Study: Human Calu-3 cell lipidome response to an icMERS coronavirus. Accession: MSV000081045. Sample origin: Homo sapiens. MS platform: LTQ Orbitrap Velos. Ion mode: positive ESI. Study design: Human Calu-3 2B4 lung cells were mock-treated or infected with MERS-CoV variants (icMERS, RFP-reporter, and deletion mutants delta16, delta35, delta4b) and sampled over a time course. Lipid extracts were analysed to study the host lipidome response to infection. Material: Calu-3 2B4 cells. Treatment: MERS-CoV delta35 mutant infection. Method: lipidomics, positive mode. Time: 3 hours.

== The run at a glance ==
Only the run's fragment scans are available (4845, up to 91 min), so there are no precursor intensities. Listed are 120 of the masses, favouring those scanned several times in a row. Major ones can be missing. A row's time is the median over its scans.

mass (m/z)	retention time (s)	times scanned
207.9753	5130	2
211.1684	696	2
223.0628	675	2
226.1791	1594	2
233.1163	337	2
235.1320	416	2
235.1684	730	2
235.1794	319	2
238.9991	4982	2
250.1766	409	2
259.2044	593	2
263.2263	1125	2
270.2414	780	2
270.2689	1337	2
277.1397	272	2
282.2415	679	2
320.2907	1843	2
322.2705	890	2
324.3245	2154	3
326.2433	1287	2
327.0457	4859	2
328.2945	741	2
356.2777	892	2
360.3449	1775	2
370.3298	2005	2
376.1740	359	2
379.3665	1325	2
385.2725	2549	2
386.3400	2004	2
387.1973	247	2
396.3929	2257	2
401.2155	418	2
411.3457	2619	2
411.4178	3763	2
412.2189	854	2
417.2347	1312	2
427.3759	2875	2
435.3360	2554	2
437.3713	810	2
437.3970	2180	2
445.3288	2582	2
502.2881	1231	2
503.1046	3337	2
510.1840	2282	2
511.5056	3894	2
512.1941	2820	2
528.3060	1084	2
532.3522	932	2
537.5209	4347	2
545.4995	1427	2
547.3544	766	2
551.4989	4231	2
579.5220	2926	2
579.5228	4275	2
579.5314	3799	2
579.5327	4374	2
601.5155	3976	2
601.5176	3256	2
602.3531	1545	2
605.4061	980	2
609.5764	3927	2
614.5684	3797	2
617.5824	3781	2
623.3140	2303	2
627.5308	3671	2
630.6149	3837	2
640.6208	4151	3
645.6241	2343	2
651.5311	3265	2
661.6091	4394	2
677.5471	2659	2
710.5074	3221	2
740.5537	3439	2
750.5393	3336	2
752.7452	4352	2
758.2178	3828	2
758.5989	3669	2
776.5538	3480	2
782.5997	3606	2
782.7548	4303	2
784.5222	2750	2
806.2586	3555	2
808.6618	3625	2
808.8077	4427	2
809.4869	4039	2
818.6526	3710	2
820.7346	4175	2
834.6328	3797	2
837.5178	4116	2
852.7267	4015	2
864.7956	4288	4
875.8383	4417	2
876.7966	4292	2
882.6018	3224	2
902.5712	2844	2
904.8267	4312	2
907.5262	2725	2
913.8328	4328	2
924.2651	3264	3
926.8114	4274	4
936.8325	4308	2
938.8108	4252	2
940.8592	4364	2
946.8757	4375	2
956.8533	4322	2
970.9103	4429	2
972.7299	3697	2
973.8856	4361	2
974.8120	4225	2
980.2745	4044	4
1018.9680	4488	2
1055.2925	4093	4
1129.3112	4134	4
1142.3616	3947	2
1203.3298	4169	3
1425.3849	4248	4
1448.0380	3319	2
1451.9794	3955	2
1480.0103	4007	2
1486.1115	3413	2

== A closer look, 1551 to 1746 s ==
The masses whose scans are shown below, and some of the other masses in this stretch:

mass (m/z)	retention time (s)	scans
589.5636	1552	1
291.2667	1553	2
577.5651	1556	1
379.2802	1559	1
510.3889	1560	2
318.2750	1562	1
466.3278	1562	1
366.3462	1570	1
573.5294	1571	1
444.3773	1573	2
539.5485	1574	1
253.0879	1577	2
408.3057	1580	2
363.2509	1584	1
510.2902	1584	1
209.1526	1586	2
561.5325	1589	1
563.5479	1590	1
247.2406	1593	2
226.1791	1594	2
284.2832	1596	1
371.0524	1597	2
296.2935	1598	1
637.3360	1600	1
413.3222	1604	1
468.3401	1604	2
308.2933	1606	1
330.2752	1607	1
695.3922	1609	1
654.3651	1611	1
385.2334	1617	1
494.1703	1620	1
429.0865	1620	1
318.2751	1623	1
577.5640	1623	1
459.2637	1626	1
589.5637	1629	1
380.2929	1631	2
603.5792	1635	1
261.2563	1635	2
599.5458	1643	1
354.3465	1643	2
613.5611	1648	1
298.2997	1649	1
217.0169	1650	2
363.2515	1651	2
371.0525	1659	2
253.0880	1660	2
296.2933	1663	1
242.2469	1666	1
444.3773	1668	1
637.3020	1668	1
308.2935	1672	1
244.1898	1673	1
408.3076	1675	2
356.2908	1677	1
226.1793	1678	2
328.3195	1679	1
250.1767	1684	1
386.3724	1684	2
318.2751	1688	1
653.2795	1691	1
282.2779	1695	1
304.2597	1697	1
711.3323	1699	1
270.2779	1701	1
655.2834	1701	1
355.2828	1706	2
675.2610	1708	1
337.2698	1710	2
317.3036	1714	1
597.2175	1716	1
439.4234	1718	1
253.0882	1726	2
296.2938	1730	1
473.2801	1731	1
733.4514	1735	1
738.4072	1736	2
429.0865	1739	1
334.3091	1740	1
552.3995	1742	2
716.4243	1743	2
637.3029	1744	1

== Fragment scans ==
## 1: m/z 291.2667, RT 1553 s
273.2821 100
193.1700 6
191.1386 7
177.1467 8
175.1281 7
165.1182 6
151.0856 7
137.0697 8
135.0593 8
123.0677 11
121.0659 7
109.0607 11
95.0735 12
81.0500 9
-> Tentative composition C20H35O+. This scan alone may not settle the call. Some main peaks are unassigned, so the spectrum may be mixed.

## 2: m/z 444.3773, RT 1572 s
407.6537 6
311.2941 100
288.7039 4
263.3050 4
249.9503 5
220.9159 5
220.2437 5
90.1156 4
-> Ranked ion formulas (unconfirmed): C24H50N3O4+ 0.18.

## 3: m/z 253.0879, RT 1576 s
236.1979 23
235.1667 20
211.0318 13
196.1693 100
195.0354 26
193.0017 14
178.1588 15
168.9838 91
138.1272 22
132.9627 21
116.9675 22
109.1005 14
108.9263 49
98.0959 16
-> Low-mass fragments fit 109.1005 C8H13+.

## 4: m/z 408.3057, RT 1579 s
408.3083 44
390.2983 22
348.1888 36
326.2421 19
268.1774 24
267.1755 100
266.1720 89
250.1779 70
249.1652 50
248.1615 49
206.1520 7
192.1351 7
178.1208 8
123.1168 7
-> Low-mass fragments fit 123.1168 C9H15+.

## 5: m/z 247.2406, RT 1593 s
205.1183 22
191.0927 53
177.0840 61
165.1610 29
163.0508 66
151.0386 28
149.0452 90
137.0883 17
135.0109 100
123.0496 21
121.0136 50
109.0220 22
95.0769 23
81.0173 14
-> Ion formula C18H31+; adduct and structure open. This scan alone may not settle the call. Some main peaks are unassigned, so the spectrum may be mixed.

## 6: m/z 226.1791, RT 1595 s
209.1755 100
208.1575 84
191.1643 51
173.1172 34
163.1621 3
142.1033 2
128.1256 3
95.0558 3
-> Tentative composition C13H24NO2+. This scan alone may not settle the call. Some main peaks are unassigned, so the spectrum may be mixed.

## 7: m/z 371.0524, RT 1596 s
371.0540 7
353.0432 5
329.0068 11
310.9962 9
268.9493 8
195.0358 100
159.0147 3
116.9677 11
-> Likely metal adduct ion.

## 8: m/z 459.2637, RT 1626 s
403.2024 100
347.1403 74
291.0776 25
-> Tentative composition C27H40O4P+.
Assigned peaks:
  291.0776 = C15H16O4P+
  347.1403 = C19H24O4P+
  403.2024 = C23H32O4P+ (loss of C4H8)

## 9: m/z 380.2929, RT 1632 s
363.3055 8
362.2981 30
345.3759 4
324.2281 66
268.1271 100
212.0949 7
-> Ion formula C26H38NO+; adduct and structure open. This scan alone may not settle the call. Some main peaks are unassigned, so the spectrum may be mixed.

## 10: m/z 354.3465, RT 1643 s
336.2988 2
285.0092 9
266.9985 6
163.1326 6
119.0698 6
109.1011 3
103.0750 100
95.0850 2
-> Low-mass fragments fit 119.0698 C5H11O3+.

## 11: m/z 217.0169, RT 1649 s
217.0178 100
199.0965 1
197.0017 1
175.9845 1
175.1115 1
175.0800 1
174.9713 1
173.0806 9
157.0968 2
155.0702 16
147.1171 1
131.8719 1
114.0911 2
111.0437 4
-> Low-mass fragments fit 111.0437 C6H7O2+.

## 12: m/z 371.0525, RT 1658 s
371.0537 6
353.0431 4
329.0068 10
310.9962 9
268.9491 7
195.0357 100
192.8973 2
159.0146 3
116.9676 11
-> Likely metal adduct ion.

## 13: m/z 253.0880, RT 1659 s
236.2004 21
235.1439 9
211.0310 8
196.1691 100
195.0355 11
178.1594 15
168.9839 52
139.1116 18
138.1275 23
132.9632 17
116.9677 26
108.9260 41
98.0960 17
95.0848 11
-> Low-mass fragments fit 139.1116 C9H15O+, 95.0848 C7H11+.

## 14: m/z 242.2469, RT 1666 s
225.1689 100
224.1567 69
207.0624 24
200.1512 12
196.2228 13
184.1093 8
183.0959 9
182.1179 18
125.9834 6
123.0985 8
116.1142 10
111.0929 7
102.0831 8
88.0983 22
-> Tentative composition C15H32NO+. This scan alone may not settle the call. Some main peaks are unassigned, so the spectrum may be mixed.

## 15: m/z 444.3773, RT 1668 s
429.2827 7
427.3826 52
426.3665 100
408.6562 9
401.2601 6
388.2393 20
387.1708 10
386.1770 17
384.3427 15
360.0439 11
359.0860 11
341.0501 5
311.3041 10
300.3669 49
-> Tentative composition C24H50N3O4+.

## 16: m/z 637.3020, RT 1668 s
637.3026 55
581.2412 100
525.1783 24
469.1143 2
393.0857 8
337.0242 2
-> Neutral losses: C4H8 to 581.2412. Ranked ion formulas (unconfirmed): C27H50NaO15+ 0.10.

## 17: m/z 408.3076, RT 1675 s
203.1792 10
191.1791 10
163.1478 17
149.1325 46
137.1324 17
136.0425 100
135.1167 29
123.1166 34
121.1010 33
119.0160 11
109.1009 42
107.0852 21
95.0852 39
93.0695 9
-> Tentative composition C24H42NO4+. This scan alone may not settle the call.
Assigned peaks:
  93.0695 = C7H9+
  95.0852 = C7H11+
  107.0852 = C8H11+
  109.1009 = C8H13+
  121.1010 = C9H13+
  123.1166 = C9H15+
  135.1167 = C10H15+
  137.1324 = C10H17+
  149.1325 = C11H17+
  163.1478 = C12H19+
  191.1791 = C14H23+
  203.1792 = C15H23+

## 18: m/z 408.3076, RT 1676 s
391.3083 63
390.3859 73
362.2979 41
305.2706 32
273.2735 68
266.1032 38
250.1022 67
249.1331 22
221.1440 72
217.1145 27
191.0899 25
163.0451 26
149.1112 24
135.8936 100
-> Tentative composition C24H42NO4+. This scan alone may not settle the call. Some main peaks are unassigned, so the spectrum may be mixed.

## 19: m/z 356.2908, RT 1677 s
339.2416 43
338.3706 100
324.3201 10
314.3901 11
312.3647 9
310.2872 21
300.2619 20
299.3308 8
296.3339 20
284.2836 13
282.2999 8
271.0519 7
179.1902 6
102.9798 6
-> Tentative composition C22H39NNaO+. Another ion of the same compound would help confirm this.

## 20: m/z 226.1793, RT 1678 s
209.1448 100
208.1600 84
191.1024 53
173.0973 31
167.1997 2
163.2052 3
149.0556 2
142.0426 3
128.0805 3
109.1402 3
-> Ion formula C13H24NO2+; adduct and structure open. This scan alone may not settle the call. Some main peaks are unassigned, so the spectrum may be mixed.

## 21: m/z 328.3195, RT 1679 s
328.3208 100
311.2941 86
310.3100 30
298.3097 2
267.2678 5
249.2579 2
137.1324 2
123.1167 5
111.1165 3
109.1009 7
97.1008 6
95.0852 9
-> [M+H]+ of C20H41NO2; probably NAE 18:0, CCCCCCCCCCCCCCCCCC(=O)NCCO or a near isomer. Class: Organonitrogen compounds.
Assigned peaks:
  95.0852 = C7H11+
  97.1008 = C7H13+
  109.1009 = C8H13+
  123.1167 = C9H15+
  267.2678 = C18H35O+ (loss of C2H7NO)
  310.3100 = C20H40NO+ (loss of H2O)
  311.2941 = C20H39O2+ (loss of NH3)
  328.3208 = precursor

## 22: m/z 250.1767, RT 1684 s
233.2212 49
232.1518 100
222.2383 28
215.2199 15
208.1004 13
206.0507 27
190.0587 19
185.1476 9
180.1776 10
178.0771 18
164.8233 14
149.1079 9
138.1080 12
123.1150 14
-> Tentative composition C13H25NNaO2+. Another ion of the same compound would help confirm this. Some main peaks are unassigned, so the spectrum may be mixed.

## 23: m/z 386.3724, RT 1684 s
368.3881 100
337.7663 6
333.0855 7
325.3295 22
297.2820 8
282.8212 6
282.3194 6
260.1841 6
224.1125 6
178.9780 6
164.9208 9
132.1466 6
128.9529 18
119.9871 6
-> Tentative composition C22H48N3O2+. This scan alone may not settle the call.

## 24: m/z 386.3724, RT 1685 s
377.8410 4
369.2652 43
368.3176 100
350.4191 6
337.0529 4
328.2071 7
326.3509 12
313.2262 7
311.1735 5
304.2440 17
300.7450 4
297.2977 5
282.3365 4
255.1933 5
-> Tentative composition C22H48N3O2+. This scan alone may not settle the call. Some main peaks are unassigned, so the spectrum may be mixed.

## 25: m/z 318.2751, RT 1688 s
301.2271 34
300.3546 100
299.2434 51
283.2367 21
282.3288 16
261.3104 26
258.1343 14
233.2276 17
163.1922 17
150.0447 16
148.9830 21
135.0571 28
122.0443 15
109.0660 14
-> Tentative composition C19H37NNaO+. Another ion of the same compound would help confirm this. Some main peaks are unassigned, so the spectrum may be mixed.

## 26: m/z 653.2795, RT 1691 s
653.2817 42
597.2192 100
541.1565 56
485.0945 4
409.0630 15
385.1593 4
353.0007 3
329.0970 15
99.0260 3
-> Neutral losses: C4H8 to 597.2192. Ranked ion formulas (unconfirmed): C36H42N2NaO8+ 0.23.

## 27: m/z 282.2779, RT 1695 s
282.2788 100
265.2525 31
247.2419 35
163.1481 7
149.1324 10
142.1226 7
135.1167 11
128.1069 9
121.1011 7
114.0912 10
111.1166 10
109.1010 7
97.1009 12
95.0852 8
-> Tentatively the lipid FA 18:1 amide (C18H35NO, [M+H]+).
Assigned peaks:
  95.0852 = C7H11+
  97.1009 = C7H13+
  109.1010 = C8H13+
  111.1166 = C8H15+
  114.0912 = C6H12NO+
  121.1011 = C9H13+
  128.1069 = C7H14NO+
  135.1167 = C10H15+
  142.1226 = C8H16NO+
  149.1324 = C11H17+
  247.2419 = C18H31+ (loss of H2O + NH3)
  265.2525 = C18H33O+ (loss of NH3)
  282.2788 = precursor

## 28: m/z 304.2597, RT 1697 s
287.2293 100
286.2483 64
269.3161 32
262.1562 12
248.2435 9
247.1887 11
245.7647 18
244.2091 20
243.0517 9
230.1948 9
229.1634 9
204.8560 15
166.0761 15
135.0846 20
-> Ion formula C18H35NNaO+; adduct and structure open. Another ion of the same compound would help confirm this.

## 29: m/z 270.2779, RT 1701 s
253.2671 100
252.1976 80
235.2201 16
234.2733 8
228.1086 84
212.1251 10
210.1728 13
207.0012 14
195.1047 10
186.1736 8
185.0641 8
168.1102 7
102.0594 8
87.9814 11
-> Tentative composition C17H36NO+. Some main peaks are unassigned, so the spectrum may be mixed.

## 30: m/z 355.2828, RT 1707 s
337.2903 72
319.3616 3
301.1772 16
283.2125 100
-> Ion formula C21H39O4+; adduct and structure open. This scan alone may not settle the call. Some main peaks are unassigned, so the spectrum may be mixed.

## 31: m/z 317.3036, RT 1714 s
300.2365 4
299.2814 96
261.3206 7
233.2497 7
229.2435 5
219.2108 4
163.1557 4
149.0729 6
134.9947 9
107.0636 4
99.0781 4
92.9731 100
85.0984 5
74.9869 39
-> Ion formula C19H41O3+; adduct and structure open. This scan alone may not settle the call. Some main peaks are unassigned, so the spectrum may be mixed.

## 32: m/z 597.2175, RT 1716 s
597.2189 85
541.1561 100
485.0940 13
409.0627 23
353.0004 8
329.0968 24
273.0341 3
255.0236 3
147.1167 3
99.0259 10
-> Neutral losses: C4H8 to 541.1561. Ranked ion formulas (unconfirmed): C32H34N2NaO8+ 0.27.

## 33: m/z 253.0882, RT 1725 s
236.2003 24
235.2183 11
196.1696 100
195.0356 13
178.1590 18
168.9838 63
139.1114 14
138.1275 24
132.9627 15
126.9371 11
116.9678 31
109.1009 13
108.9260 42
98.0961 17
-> Low-mass fragments fit 139.1114 C9H15O+, 109.1009 C8H13+.

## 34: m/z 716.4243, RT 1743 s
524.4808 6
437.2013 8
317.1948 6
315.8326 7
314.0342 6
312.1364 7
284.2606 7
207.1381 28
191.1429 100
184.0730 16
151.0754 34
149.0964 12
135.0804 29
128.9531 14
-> Tentative composition C42H58N3O7+.
Assigned peaks:
  135.0804 = C9H11O+
  149.0964 = C10H13O+
  151.0754 = C9H11O2+
  191.1429 = C13H19O+
  207.1381 = C13H19O2+
  317.1948 = C16H29O6+
Chance of each structure for C42H57N3O7 [M+H]+:
  16% Cc1cc(C(C)(C)C)c(O)c(C)c1Cn1c(=O)n(Cc2c(C)cc(C(C)(C)C)c(O)c2C)c(=O)n(Cc2c(C)c(O)c(C(C)(C)C)c(O)c2C)c1=O (in silico)
  84% other

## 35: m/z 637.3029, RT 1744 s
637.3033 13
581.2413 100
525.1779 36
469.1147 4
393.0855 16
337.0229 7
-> [M+H]+ of C33H50O8P2; best candidate, uncertain: CC(C)(C)c1ccc(OP2(=O)OCC3(CO2)COP(=O)(Oc2ccc(C(C)(C)C)cc2C(C)(C)C)OC3)c(C(C)(C)C)c1. This scan alone may not settle the call.
Assigned peaks:
  337.0229 = C11H15O8P2+
  393.0855 = C15H23O8P2+
  525.1779 = C25H35O8P2+
  581.2413 = C29H43O8P2+ (loss of C4H8)
  637.3033 = precursor
Chance of each structure for C33H50O8P2 [M+H]+:
  60% CC(C)(C)c1ccc(OP2(=O)OCC3(CO2)COP(=O)(Oc2ccc(C(C)(C)C)cc2C(C)(C)C)OC3)c(C(C)(C)C)c1
  40% other

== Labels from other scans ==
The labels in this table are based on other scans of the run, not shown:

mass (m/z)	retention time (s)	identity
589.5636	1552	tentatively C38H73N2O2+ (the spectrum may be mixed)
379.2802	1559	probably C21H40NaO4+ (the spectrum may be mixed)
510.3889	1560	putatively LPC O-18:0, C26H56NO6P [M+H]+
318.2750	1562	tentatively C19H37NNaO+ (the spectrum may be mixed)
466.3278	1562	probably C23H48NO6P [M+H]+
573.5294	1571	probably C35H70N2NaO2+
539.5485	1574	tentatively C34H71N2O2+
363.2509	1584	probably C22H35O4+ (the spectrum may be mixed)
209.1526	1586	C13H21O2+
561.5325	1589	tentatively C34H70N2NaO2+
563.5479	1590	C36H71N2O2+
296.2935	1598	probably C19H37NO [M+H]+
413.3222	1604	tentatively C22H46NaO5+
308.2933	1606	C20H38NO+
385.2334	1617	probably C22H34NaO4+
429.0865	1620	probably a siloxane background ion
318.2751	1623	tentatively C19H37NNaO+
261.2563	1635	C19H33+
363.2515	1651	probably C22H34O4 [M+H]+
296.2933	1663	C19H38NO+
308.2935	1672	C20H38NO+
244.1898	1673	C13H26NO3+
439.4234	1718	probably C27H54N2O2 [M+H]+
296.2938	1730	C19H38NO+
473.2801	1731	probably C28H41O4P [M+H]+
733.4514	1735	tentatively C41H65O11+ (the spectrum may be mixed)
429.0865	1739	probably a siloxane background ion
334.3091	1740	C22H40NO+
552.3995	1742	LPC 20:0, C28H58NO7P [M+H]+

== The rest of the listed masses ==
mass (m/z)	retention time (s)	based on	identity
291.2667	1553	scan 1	tentatively C20H35O+ (the spectrum may be mixed)
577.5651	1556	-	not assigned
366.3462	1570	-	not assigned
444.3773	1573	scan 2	not assigned
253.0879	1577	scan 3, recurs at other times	not assigned (perhaps background, or a peak's tail)
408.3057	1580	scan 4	not assigned
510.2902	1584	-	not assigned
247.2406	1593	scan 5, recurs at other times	probably C18H31+ (the spectrum may be mixed) (perhaps background, or a peak's tail)
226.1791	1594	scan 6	tentatively C13H24NO2+ (the spectrum may be mixed)
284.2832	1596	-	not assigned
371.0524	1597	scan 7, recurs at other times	probably a metal adduct ion (perhaps background, or a peak's tail)
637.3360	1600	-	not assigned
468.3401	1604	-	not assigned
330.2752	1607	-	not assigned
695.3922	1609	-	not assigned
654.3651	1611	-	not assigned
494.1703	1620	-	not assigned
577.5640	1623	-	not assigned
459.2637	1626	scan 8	tentatively C27H40O4P+
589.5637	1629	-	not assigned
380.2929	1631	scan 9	probably C26H38NO+ (the spectrum may be mixed)
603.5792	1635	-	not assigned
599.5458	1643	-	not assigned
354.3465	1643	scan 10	not assigned
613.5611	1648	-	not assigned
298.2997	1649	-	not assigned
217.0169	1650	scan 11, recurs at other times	not assigned (perhaps background, or a peak's tail)
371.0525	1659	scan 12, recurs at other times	probably a metal adduct ion (perhaps background, or a peak's tail)
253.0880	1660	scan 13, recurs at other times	not assigned (perhaps background, or a peak's tail)
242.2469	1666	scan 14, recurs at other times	tentatively C15H32NO+ (the spectrum may be mixed) (perhaps background, or a peak's tail)
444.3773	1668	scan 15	tentatively C24H50N3O4+
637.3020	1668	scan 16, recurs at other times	not assigned (perhaps background, or a peak's tail)
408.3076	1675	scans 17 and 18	tentatively C24H42NO4+
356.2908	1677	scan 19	tentatively C22H39NNaO+
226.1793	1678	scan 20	probably C13H24NO2+ (the spectrum may be mixed)
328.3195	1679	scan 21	likely NAE 18:0 or an isomer, C20H41NO2 [M+H]+
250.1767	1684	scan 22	tentatively C13H25NNaO2+ (the spectrum may be mixed)
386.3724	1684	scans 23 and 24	tentatively C22H48N3O2+
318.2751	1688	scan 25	tentatively C19H37NNaO+ (the spectrum may be mixed)
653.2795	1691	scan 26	not assigned
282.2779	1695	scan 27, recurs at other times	tentatively FA 18:1 amide, C18H35NO [M+H]+, usually a lab contaminant (perhaps background, or a peak's tail)
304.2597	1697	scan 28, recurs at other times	probably C18H35NNaO+ (perhaps background, or a peak's tail)
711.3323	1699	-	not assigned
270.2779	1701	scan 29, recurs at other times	tentatively C17H36NO+ (the spectrum may be mixed) (perhaps background, or a peak's tail)
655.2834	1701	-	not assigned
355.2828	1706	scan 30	probably C21H39O4+ (the spectrum may be mixed)
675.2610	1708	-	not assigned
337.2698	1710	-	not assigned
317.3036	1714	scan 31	probably C19H41O3+ (the spectrum may be mixed)
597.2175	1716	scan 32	not assigned
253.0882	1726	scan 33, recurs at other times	not assigned (perhaps background, or a peak's tail)
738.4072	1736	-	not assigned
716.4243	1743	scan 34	tentatively C42H58N3O7+
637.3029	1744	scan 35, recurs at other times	tentatively CC(C)(C)c1ccc(OP2(=O)OCC3(CO2)COP(=O)(Oc2ccc(C(C)(C)C)cc2C(C)(C)C)OC3)c(C(C)(C)C)c1, C33H50O8P2 [M+H]+, usually a lab contaminant (perhaps background, or a peak's tail)